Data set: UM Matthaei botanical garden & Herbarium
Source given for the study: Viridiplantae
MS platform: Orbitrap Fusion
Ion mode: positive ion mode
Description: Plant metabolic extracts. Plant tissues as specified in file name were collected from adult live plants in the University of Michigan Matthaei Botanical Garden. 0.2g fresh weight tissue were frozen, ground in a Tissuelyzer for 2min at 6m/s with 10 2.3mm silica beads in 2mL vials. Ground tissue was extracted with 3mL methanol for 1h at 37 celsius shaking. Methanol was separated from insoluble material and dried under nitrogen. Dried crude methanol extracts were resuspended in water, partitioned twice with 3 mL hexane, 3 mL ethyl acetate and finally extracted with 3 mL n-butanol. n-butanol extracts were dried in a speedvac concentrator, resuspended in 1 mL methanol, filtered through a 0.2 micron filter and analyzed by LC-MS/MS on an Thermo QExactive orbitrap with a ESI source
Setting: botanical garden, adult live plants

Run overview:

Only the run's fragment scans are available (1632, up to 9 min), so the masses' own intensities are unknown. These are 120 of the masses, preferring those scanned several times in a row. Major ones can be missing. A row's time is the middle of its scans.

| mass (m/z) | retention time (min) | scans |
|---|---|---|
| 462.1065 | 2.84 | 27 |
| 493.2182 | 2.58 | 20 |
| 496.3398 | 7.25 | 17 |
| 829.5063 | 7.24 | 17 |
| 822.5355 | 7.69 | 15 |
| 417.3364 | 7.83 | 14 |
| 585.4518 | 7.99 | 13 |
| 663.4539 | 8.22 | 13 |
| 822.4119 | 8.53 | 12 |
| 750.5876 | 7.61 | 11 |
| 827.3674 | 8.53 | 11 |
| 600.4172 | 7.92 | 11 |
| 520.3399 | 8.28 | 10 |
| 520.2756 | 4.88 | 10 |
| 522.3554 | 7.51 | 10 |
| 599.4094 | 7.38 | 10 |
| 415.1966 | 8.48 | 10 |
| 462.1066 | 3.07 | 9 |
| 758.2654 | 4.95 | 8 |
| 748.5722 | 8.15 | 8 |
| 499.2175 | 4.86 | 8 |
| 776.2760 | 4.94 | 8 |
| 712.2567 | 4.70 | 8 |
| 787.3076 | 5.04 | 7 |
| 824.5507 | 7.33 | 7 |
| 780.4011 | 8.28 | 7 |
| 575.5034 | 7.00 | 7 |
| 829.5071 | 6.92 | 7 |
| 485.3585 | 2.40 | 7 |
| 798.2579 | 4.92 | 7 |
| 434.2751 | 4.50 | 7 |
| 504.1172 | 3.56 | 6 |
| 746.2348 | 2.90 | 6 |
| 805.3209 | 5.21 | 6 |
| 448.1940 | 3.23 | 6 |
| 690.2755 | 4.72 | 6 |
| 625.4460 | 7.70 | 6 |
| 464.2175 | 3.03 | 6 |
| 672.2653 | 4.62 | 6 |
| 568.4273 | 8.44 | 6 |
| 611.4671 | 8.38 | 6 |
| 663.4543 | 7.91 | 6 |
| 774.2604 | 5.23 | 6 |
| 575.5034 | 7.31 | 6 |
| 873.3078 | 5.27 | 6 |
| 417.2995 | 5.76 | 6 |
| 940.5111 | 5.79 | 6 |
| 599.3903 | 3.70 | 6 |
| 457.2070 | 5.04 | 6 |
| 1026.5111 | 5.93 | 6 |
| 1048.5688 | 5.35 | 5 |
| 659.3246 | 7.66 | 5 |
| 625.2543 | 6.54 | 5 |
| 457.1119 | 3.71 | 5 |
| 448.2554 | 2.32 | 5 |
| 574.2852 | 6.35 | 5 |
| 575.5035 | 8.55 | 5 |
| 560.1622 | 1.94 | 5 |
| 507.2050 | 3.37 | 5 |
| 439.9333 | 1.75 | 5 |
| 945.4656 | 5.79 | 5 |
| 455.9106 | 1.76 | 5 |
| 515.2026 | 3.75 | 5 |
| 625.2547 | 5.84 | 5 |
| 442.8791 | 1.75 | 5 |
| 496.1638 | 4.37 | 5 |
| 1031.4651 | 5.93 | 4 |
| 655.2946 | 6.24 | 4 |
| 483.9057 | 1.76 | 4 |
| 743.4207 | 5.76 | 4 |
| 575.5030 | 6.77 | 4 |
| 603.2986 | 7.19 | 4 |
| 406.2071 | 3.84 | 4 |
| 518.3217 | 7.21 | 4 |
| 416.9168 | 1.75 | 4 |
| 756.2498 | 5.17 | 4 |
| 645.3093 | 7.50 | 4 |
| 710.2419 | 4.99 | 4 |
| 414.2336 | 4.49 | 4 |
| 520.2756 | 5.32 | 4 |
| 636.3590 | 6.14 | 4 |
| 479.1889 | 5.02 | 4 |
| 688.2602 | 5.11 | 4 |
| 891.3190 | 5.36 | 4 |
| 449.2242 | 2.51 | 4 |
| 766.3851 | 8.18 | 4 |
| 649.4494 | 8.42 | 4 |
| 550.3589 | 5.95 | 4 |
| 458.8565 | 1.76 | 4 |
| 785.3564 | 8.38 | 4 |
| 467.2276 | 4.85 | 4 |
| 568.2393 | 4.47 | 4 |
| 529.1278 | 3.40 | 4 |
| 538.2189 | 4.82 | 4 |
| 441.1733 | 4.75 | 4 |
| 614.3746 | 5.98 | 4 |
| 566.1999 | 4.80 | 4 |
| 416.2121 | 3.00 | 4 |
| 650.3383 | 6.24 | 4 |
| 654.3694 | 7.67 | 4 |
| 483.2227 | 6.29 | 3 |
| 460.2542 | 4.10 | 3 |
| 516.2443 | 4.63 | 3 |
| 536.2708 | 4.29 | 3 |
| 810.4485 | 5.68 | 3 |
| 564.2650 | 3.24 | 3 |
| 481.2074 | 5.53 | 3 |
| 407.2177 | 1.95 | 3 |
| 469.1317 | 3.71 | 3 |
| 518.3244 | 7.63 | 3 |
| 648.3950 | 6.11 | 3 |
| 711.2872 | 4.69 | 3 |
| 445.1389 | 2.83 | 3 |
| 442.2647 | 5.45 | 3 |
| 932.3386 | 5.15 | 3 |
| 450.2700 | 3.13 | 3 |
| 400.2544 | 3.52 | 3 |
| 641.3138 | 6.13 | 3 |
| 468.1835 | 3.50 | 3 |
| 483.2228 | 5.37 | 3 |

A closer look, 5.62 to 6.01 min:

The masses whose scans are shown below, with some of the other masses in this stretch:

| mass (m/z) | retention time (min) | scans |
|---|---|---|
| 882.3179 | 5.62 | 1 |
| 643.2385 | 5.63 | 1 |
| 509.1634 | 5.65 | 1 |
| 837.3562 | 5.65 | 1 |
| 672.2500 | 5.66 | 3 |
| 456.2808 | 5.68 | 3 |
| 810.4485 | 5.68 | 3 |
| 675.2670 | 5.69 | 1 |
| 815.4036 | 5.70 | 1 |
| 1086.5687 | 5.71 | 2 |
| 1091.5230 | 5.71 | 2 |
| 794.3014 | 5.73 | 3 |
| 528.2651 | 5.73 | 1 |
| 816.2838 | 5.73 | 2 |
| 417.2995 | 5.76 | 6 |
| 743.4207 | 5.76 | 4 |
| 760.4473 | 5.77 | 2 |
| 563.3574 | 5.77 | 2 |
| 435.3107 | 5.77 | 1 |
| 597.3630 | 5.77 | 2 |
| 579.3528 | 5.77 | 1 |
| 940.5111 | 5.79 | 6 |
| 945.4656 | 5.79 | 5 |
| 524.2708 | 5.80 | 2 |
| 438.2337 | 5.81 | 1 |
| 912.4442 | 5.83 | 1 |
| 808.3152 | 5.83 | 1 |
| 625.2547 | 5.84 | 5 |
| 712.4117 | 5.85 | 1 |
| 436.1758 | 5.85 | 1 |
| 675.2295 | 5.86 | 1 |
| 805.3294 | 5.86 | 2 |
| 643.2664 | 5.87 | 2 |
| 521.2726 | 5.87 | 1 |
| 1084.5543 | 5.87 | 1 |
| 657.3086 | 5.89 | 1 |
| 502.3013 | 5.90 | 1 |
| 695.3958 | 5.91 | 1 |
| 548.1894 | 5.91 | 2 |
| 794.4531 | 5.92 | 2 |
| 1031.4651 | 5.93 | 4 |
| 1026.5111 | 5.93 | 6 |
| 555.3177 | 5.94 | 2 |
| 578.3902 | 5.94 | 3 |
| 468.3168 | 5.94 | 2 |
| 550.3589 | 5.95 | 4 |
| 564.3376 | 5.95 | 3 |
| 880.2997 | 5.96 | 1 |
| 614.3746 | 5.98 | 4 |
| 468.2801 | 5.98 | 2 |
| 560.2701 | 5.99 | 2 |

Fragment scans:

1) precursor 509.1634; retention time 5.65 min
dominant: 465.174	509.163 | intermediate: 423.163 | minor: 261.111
Neutral losses: CO2 to 465.174, C3H2O3 to 423.163. Ion C22H30NaO12+, likely [M+Na]+ of C22H30O12; structure open. Estimated probability 0.87.

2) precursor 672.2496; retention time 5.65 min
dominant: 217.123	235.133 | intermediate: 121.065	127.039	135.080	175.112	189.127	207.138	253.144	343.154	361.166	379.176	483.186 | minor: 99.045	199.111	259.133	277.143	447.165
Assigned ions: 253.144 C14H21O4+, 235.133 C14H19O3+, 217.123 C14H17O2+, 189.127 C13H17O+. Ion C30H42NO16+, likely [M+NH4]+ of C30H38O16; structure open. Estimated probability 0.75.

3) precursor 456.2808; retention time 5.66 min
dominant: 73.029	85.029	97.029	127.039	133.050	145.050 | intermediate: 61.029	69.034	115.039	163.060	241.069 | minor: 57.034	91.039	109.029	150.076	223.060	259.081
Peaks explained: 145.050 C6H9O4+, 133.050 C5H9O4+, 127.039 C6H7O3+, 97.029 C5H5O2+, 85.029 C4H5O2+, 73.029 C3H5O2+. Tentatively CCCCCCCCOC1OC(COC2OC(C)C(O)C(O)C2O)C(O)C(O)C1O or a related isomer (C20H38O10, [M+NH4]+). Estimated probability 0.52. Likely class: Fatty Acyls.

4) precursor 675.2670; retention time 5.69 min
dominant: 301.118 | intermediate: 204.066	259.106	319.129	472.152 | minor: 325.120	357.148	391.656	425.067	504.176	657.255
Ion C35H39N4O10+, likely [M+H]+ of C35H38N4O10; structure open. This scan alone may not settle the call. Estimated probability 0.84.

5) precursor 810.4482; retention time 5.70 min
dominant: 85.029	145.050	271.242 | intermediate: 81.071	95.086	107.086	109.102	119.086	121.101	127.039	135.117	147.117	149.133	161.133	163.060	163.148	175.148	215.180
Assigned product ions: 271.242 C20H31+, 145.050 C6H9O4+, 85.029 C4H5O2+. [M+NH4]+ of C38H64O17; probably Lyciumoside II, C=CC(C)(CCC=C(C)CCC=C(C)CCC=C(C)COC1OC(CO)C(O)C(O)C1OC1OC(CO)C(O)C(O)C1O)OC1OC(CO)C(O)C(O)C1O or a near isomer. Estimated probability 0.71. Likely class: Prenol lipids.

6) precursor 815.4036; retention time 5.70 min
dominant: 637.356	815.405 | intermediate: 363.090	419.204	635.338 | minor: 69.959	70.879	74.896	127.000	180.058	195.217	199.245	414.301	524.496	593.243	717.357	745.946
Elutes with scan 5, and together they fit one molecule, C38H64O17, as [M+NH4]+ there and [M+Na]+ here. Tentatively Lyciumoside II, C=CC(C)(CCC=C(C)CCC=C(C)CCC=C(C)COC1OC(CO)C(O)C(O)C1OC1OC(CO)C(O)C(O)C1O)OC1OC(CO)C(O)C(O)C1O or a related isomer (C38H64O17, [M+Na]+). Estimated probability 0.65. Likely class: Prenol lipids. Another ion of the same compound would help confirm this.

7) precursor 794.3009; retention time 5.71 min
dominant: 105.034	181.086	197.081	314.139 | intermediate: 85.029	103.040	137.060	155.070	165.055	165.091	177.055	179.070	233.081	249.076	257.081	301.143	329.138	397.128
Assigned product ions: 329.138 C19H21O5+, 314.139 C18H20NO4+, 197.081 C10H13O4+, 181.086 C10H13O3+, 179.070 C10H11O3+, 105.034 C7H5O+. Best ion formula, uncertain: C41H48NO15+. Estimated probability 0.59.

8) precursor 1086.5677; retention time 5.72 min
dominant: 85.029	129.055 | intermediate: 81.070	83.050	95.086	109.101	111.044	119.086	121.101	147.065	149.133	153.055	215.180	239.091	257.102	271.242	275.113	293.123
Assigned ions: 129.055 C6H9O3+, 85.029 C4H5O2+. Tentatively C=CC(C)(CCC=C(C)CCC=C(C)CCC=C(C)COC1OC(COC2OC(C)C(O)C(O)C2O)C(OC2OC(C)C(O)C(O)C2O)C(O)C1O)OC1OC(CO)C(OC2OC(C)C(O)C(O)C2O)C(O)C1O or a related isomer (C50H84O24, [M+NH4]+). Estimated probability 0.51. Likely class: Prenol lipids.
Ranked candidates for C50H84O24 [M+NH4]+: C=CC(C)(CCC=C(C)CCC=C(C)CCC=C(C)COC1OC(COC2OC(C)C(O)C(O)C2O)C(OC2OC(C)C(O)C(O)C2O)C(O)C1O)OC1OC(CO)C(OC2OC(C)C(O)C(O)C2O)C(O)C1O: 0.29; none of these: 0.71

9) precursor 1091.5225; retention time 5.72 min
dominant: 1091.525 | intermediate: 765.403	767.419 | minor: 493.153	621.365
Elutes with scan 8, and together they fit one molecule, C50H84O24, as [M+NH4]+ there and [M+Na]+ here. Neutral losses: C12H20O10 to 767.419. Fragment formulas: 767.419 C38H64NaO14+, 765.403 C38H62NaO14+, 621.365 C34H53O10+, 493.153 C18H30NaO14+. Tentatively C=CC(C)(CCC=C(C)CCC=C(C)CCC=C(C)COC1OC(COC2OC(C)C(O)C(O)C2O)C(OC2OC(C)C(O)C(O)C2O)C(O)C1O)OC1OC(CO)C(OC2OC(C)C(O)C(O)C2O)C(O)C1O or a related isomer (C50H84O24, [M+Na]+). Estimated probability 0.50.
Ranked candidates for C50H84O24 [M+Na]+: C=CC(C)(CCC=C(C)CCC=C(C)CCC=C(C)COC1OC(COC2OC(C)C(O)C(O)C2O)C(OC2OC(C)C(O)C(O)C2O)C(O)C1O)OC1OC(CO)C(OC2OC(C)C(O)C(O)C2O)C(O)C1O: 0.36; none of these: 0.64

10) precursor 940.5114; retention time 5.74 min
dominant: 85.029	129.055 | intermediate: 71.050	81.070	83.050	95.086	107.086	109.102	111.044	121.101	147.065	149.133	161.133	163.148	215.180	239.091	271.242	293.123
Fragment formulas: 271.242 C20H31+, 147.065 C6H11O4+, 129.055 C6H9O3+, 109.102 C8H13+, 85.029 C4H5O2+, 71.050 C4H7O+. [M+NH4]+ of C44H74O20: Hexsose-deoxyHexose + Hexsose-deoxyHexose + C20H32, C=CC(C)(CCC=C(C)CCC=C(C)CCC=C(C)COC1OC(COC2OC(C)C(O)C(O)C2O)C(O)C(O)C1O)OC1OC(CO)C(OC2OC(C)C(O)C(O)C2O)C(O)C1O, or an isomer much like it. Estimated probability 0.96. Likely class: Prenol lipids.

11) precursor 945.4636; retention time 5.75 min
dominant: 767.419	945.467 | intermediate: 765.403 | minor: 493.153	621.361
Comes out with scan 10, and together they fit one molecule, C44H74O20, as [M+NH4]+ there and [M+Na]+ here. The ion is then C44H74NaO20+.

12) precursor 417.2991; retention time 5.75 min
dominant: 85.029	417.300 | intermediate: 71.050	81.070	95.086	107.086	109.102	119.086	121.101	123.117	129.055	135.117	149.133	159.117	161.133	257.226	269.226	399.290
Assigned product ions: 269.226 C20H29+, 109.102 C8H13+, 85.029 C4H5O2+. The ion is C26H41O4+. Estimated probability 0.99.

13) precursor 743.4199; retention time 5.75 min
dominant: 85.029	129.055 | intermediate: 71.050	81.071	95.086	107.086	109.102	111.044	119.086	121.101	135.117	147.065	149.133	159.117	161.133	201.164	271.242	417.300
Peaks explained: 129.055 C6H9O3+, 85.029 C4H5O2+. Ion C38H63O14+, likely [M+H]+ of C38H62O14; structure open. Estimated probability 0.81. Likely class: Prenol lipids.

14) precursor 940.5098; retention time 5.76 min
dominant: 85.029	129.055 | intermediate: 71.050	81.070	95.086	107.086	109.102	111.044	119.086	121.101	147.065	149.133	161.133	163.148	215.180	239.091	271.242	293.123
Assigned product ions: 271.242 C20H31+, 147.065 C6H11O4+, 129.055 C6H9O3+, 109.102 C8H13+, 85.029 C4H5O2+, 71.050 C4H7O+. [M+NH4]+ of C44H74O20: Hexsose-deoxyHexose + Hexsose-deoxyHexose + C20H32, C=CC(C)(CCC=C(C)CCC=C(C)CCC=C(C)COC1OC(COC2OC(C)C(O)C(O)C2O)C(O)C(O)C1O)OC1OC(CO)C(OC2OC(C)C(O)C(O)C2O)C(O)C1O, or an isomer much like it. Estimated probability 0.96. Likely class: Prenol lipids.

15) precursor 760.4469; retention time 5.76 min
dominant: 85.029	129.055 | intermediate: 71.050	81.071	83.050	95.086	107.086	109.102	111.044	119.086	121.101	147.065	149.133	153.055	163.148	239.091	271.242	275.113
Comes out with scan 13, and together they fit one molecule, C38H62O14, as [M+H]+ there and [M+NH4]+ here. The ion is then C38H66NO14+.

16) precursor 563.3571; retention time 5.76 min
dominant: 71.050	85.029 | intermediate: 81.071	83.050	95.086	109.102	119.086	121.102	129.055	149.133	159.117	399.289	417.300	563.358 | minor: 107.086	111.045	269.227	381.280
Assigned product ions: 85.029 C4H5O2+, 71.050 C4H7O+. The ion is C32H51O8+. Estimated probability 0.97.

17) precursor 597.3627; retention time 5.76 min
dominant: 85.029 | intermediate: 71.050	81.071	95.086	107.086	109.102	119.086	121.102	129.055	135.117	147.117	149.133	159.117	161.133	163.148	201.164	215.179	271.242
Peaks explained: 271.242 C20H31+, 129.055 C6H9O3+, 85.029 C4H5O2+. The ion is C32H53O10+. Estimated probability 1.00. Likely class: Prenol lipids.

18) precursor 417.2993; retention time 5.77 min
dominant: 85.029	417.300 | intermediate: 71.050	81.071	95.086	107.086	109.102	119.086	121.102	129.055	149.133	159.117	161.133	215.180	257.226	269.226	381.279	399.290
Fragments: 399.290 C26H39O3+, 269.226 C20H29+, 109.102 C8H13+, 95.086 C7H11+, 85.029 C4H5O2+, 71.050 C4H7O+. The ion is C26H41O4+. Estimated probability 0.99.

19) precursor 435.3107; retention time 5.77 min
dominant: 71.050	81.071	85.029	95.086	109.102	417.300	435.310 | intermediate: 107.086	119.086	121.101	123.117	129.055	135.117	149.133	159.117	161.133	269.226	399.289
The ion is C26H43O5+. Estimated probability 0.98.

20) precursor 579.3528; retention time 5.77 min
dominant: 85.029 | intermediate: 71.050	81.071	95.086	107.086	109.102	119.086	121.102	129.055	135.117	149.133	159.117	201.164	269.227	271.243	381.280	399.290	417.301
Assigned product ions: 129.055 C6H9O3+, 109.102 C8H13+, 85.029 C4H5O2+, 71.050 C4H7O+. The ion is C32H51O9+. Estimated probability 0.98.

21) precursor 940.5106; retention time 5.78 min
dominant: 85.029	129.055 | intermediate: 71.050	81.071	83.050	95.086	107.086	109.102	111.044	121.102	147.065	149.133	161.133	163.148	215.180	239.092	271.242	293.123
Assigned ions: 271.242 C20H31+, 129.055 C6H9O3+, 85.029 C4H5O2+, 71.050 C4H7O+. [M+NH4]+ of C44H74O20: Hexsose-deoxyHexose + Hexsose-deoxyHexose + C20H32, C=CC(C)(CCC=C(C)CCC=C(C)CCC=C(C)COC1OC(COC2OC(C)C(O)C(O)C2O)C(O)C(O)C1O)OC1OC(CO)C(OC2OC(C)C(O)C(O)C2O)C(O)C1O, or an isomer much like it. Estimated probability 0.96. Likely class: Prenol lipids.

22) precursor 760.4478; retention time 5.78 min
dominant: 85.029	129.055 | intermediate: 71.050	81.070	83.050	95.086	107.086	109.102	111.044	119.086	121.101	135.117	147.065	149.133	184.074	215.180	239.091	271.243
Comes out with scan 13, and together they fit one molecule, C38H62O14, as [M+H]+ there and [M+NH4]+ here. The ion is then C38H66NO14+.

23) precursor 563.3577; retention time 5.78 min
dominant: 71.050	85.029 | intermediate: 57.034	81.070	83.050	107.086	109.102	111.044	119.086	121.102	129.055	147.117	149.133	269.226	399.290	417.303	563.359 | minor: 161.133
Assigned product ions: 129.055 C6H9O3+, 119.086 C9H11+, 109.102 C8H13+, 85.029 C4H5O2+, 81.070 C6H9+, 71.050 C4H7O+. The ion is C32H51O8+. Estimated probability 0.97.

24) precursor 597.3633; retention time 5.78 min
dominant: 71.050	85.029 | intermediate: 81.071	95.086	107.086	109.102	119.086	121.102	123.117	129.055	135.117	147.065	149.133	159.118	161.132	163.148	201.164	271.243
Assigned ions: 271.243 C20H31+, 129.055 C6H9O3+, 85.029 C4H5O2+, 71.050 C4H7O+. The ion is C32H53O10+. Estimated probability 1.00. Likely class: Prenol lipids.

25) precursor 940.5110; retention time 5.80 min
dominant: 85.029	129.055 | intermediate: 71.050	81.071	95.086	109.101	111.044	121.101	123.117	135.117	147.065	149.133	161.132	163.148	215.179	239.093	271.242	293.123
Fragments: 271.242 C20H31+, 147.065 C6H11O4+, 129.055 C6H9O3+, 85.029 C4H5O2+. [M+NH4]+ of C44H74O20: Hexsose-deoxyHexose + Hexsose-deoxyHexose + C20H32, C=CC(C)(CCC=C(C)CCC=C(C)CCC=C(C)COC1OC(COC2OC(C)C(O)C(O)C2O)C(O)C(O)C1O)OC1OC(CO)C(OC2OC(C)C(O)C(O)C2O)C(O)C1O, or an isomer much like it. Estimated probability 0.96. Likely class: Prenol lipids.

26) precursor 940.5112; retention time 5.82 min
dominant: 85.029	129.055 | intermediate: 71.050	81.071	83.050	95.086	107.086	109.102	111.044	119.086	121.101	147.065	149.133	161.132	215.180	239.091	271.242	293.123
Assigned ions: 271.242 C20H31+, 147.065 C6H11O4+, 129.055 C6H9O3+, 111.044 C6H7O2+, 85.029 C4H5O2+, 71.050 C4H7O+. [M+NH4]+ of C44H74O20: Hexsose-deoxyHexose + Hexsose-deoxyHexose + C20H32, C=CC(C)(CCC=C(C)CCC=C(C)CCC=C(C)COC1OC(COC2OC(C)C(O)C(O)C2O)C(O)C(O)C1O)OC1OC(CO)C(OC2OC(C)C(O)C(O)C2O)C(O)C1O, or an isomer much like it. Estimated probability 0.96. Likely class: Prenol lipids.

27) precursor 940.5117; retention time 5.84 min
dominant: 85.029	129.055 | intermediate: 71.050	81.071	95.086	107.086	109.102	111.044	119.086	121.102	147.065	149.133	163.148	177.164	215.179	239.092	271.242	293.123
Fragment formulas: 129.055 C6H9O3+, 85.029 C4H5O2+. [M+NH4]+ of C44H74O20: Hexsose-deoxyHexose + Hexsose-deoxyHexose + C20H32, C=CC(C)(CCC=C(C)CCC=C(C)CCC=C(C)COC1OC(COC2OC(C)C(O)C(O)C2O)C(O)C(O)C1O)OC1OC(CO)C(OC2OC(C)C(O)C(O)C2O)C(O)C1O, or an isomer much like it. Estimated probability 0.96. Likely class: Prenol lipids.

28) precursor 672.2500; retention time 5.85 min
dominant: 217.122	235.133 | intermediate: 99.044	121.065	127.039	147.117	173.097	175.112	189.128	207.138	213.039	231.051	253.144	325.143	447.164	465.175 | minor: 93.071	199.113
Fragments: 447.164 C23H27O9+, 253.144 C14H21O4+, 235.133 C14H19O3+, 217.122 C14H17O2+, 207.138 C13H19O2+, 189.128 C13H17O+. Ion C30H42NO16+, likely [M+NH4]+ of C30H38O16; structure open. Estimated probability 0.73.

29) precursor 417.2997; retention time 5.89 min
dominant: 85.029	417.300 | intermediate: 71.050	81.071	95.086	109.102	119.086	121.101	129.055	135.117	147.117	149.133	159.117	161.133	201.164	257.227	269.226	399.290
Assigned product ions: 269.226 C20H29+, 109.102 C8H13+, 85.029 C4H5O2+, 71.050 C4H7O+. The ion is C26H41O4+. Estimated probability 0.99.

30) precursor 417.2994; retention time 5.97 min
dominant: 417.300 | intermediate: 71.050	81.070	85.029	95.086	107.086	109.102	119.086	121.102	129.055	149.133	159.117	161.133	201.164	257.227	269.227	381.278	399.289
Fragments: 269.227 C20H29+, 85.029 C4H5O2+. The ion is C26H41O4+. Estimated probability 0.99.

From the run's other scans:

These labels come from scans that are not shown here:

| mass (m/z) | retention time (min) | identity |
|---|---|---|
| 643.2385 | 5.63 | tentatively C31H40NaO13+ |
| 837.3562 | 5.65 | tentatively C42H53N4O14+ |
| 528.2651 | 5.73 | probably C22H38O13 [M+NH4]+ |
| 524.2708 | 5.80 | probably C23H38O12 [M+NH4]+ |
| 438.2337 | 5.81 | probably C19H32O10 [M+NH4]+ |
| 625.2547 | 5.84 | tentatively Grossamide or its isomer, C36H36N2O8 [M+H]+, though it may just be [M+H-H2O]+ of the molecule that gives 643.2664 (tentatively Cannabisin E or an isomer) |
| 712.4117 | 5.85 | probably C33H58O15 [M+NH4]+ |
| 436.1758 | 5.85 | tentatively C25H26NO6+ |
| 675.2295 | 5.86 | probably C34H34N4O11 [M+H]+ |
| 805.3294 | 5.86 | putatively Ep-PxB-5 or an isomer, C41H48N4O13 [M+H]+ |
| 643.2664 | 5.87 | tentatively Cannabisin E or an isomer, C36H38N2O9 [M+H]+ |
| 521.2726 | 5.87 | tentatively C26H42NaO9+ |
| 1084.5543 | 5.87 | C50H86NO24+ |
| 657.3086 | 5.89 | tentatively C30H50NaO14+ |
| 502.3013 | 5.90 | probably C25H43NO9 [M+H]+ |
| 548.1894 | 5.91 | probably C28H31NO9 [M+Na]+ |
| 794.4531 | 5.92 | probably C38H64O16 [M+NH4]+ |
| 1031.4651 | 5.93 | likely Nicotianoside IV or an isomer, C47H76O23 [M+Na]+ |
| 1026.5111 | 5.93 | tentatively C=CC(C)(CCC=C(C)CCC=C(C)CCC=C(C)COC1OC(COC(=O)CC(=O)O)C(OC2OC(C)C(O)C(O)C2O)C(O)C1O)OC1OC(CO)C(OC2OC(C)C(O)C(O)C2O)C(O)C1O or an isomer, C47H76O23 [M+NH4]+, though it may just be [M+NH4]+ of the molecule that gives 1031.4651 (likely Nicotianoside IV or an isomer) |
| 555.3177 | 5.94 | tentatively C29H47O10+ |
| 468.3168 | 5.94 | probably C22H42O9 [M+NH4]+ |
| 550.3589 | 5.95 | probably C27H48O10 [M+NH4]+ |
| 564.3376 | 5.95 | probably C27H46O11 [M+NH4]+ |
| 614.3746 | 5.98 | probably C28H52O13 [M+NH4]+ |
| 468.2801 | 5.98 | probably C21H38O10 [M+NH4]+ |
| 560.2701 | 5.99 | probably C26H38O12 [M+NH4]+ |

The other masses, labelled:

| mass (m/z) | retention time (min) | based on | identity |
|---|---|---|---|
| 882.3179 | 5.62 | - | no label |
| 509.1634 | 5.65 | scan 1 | probably C22H30O12 [M+Na]+ |
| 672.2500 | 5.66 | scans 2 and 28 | probably C30H38O16 [M+NH4]+ |
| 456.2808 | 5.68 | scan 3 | tentatively CCCCCCCCOC1OC(COC2OC(C)C(O)C(O)C2O)C(O)C(O)C1O or an isomer, C20H38O10 [M+NH4]+ |
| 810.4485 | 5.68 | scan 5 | likely Lyciumoside II or an isomer, C38H64O17 [M+NH4]+ |
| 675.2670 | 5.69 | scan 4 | probably C35H38N4O10 [M+H]+ |
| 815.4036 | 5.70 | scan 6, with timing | probably [M+Na]+ of the molecule that gives 810.4485 (likely Lyciumoside II or an isomer) |
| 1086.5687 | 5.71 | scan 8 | tentatively C=CC(C)(CCC=C(C)CCC=C(C)CCC=C(C)COC1OC(COC2OC(C)C(O)C(O)C2O)C(OC2OC(C)C(O)C(O)C2O)C(O)C1O)OC1OC(CO)C(OC2OC(C)C(O)C(O)C2O)C(O)C1O or an isomer, C50H84O24 [M+NH4]+ |
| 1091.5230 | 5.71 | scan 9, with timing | probably [M+Na]+ of the molecule that gives 1086.5687 (C50H84O24) |
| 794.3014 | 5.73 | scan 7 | tentatively C41H48NO15+ |
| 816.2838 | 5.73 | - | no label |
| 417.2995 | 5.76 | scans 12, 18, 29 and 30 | C26H41O4+ |
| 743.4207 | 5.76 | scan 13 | probably C38H62O14 [M+H]+ |
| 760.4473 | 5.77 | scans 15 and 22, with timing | probably [M+NH4]+ of the molecule that gives 743.4207 (C38H62O14) |
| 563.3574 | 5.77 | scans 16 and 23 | C32H51O8+ |
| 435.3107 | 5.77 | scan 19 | C26H43O5+ |
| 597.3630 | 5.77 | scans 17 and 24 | C32H53O10+ |
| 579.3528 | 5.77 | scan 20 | C32H51O9+ |
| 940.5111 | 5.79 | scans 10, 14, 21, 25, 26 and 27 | Hexsose-deoxyHexose + Hexsose-deoxyHexose + C20H32 or an isomer, C44H74O20 [M+NH4]+ |
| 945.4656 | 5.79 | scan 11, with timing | probably [M+Na]+ of the molecule that gives 940.5111 (C44H74O20) |
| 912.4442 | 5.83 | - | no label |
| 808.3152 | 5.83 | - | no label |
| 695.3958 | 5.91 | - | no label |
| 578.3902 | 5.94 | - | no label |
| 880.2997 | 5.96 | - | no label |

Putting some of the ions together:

- At 5.68 min, 2 masses probably come from one molecule, likely Lyciumoside II or an isomer (C38H64O17): 810.4485 [M+NH4]+ and 815.4036 [M+Na]+.
- At 5.71 min, 2 masses probably come from one molecule, tentatively C=CC(C)(CCC=C(C)CCC=C(C)CCC=C(C)COC1OC(COC2OC(C)C(O)C(O)C2O)C(OC2OC(C)C(O)C(O)C2O)C(O)C1O)OC1OC(CO)C(OC2OC(C)C(O)C(O)C2O)C(O)C1O or an isomer (C50H84O24): 1086.5687 [M+NH4]+ and 1091.5230 [M+Na]+.
- At 5.76 min, 2 masses probably come from one molecule, C38H62O14: 743.4207 [M+H]+ and 760.4473 [M+NH4]+.
- At 5.79 min, 2 masses probably come from one molecule, Hexsose-deoxyHexose + Hexsose-deoxyHexose + C20H32 or an isomer (C44H74O20): 940.5111 [M+NH4]+ and 945.4656 [M+Na]+.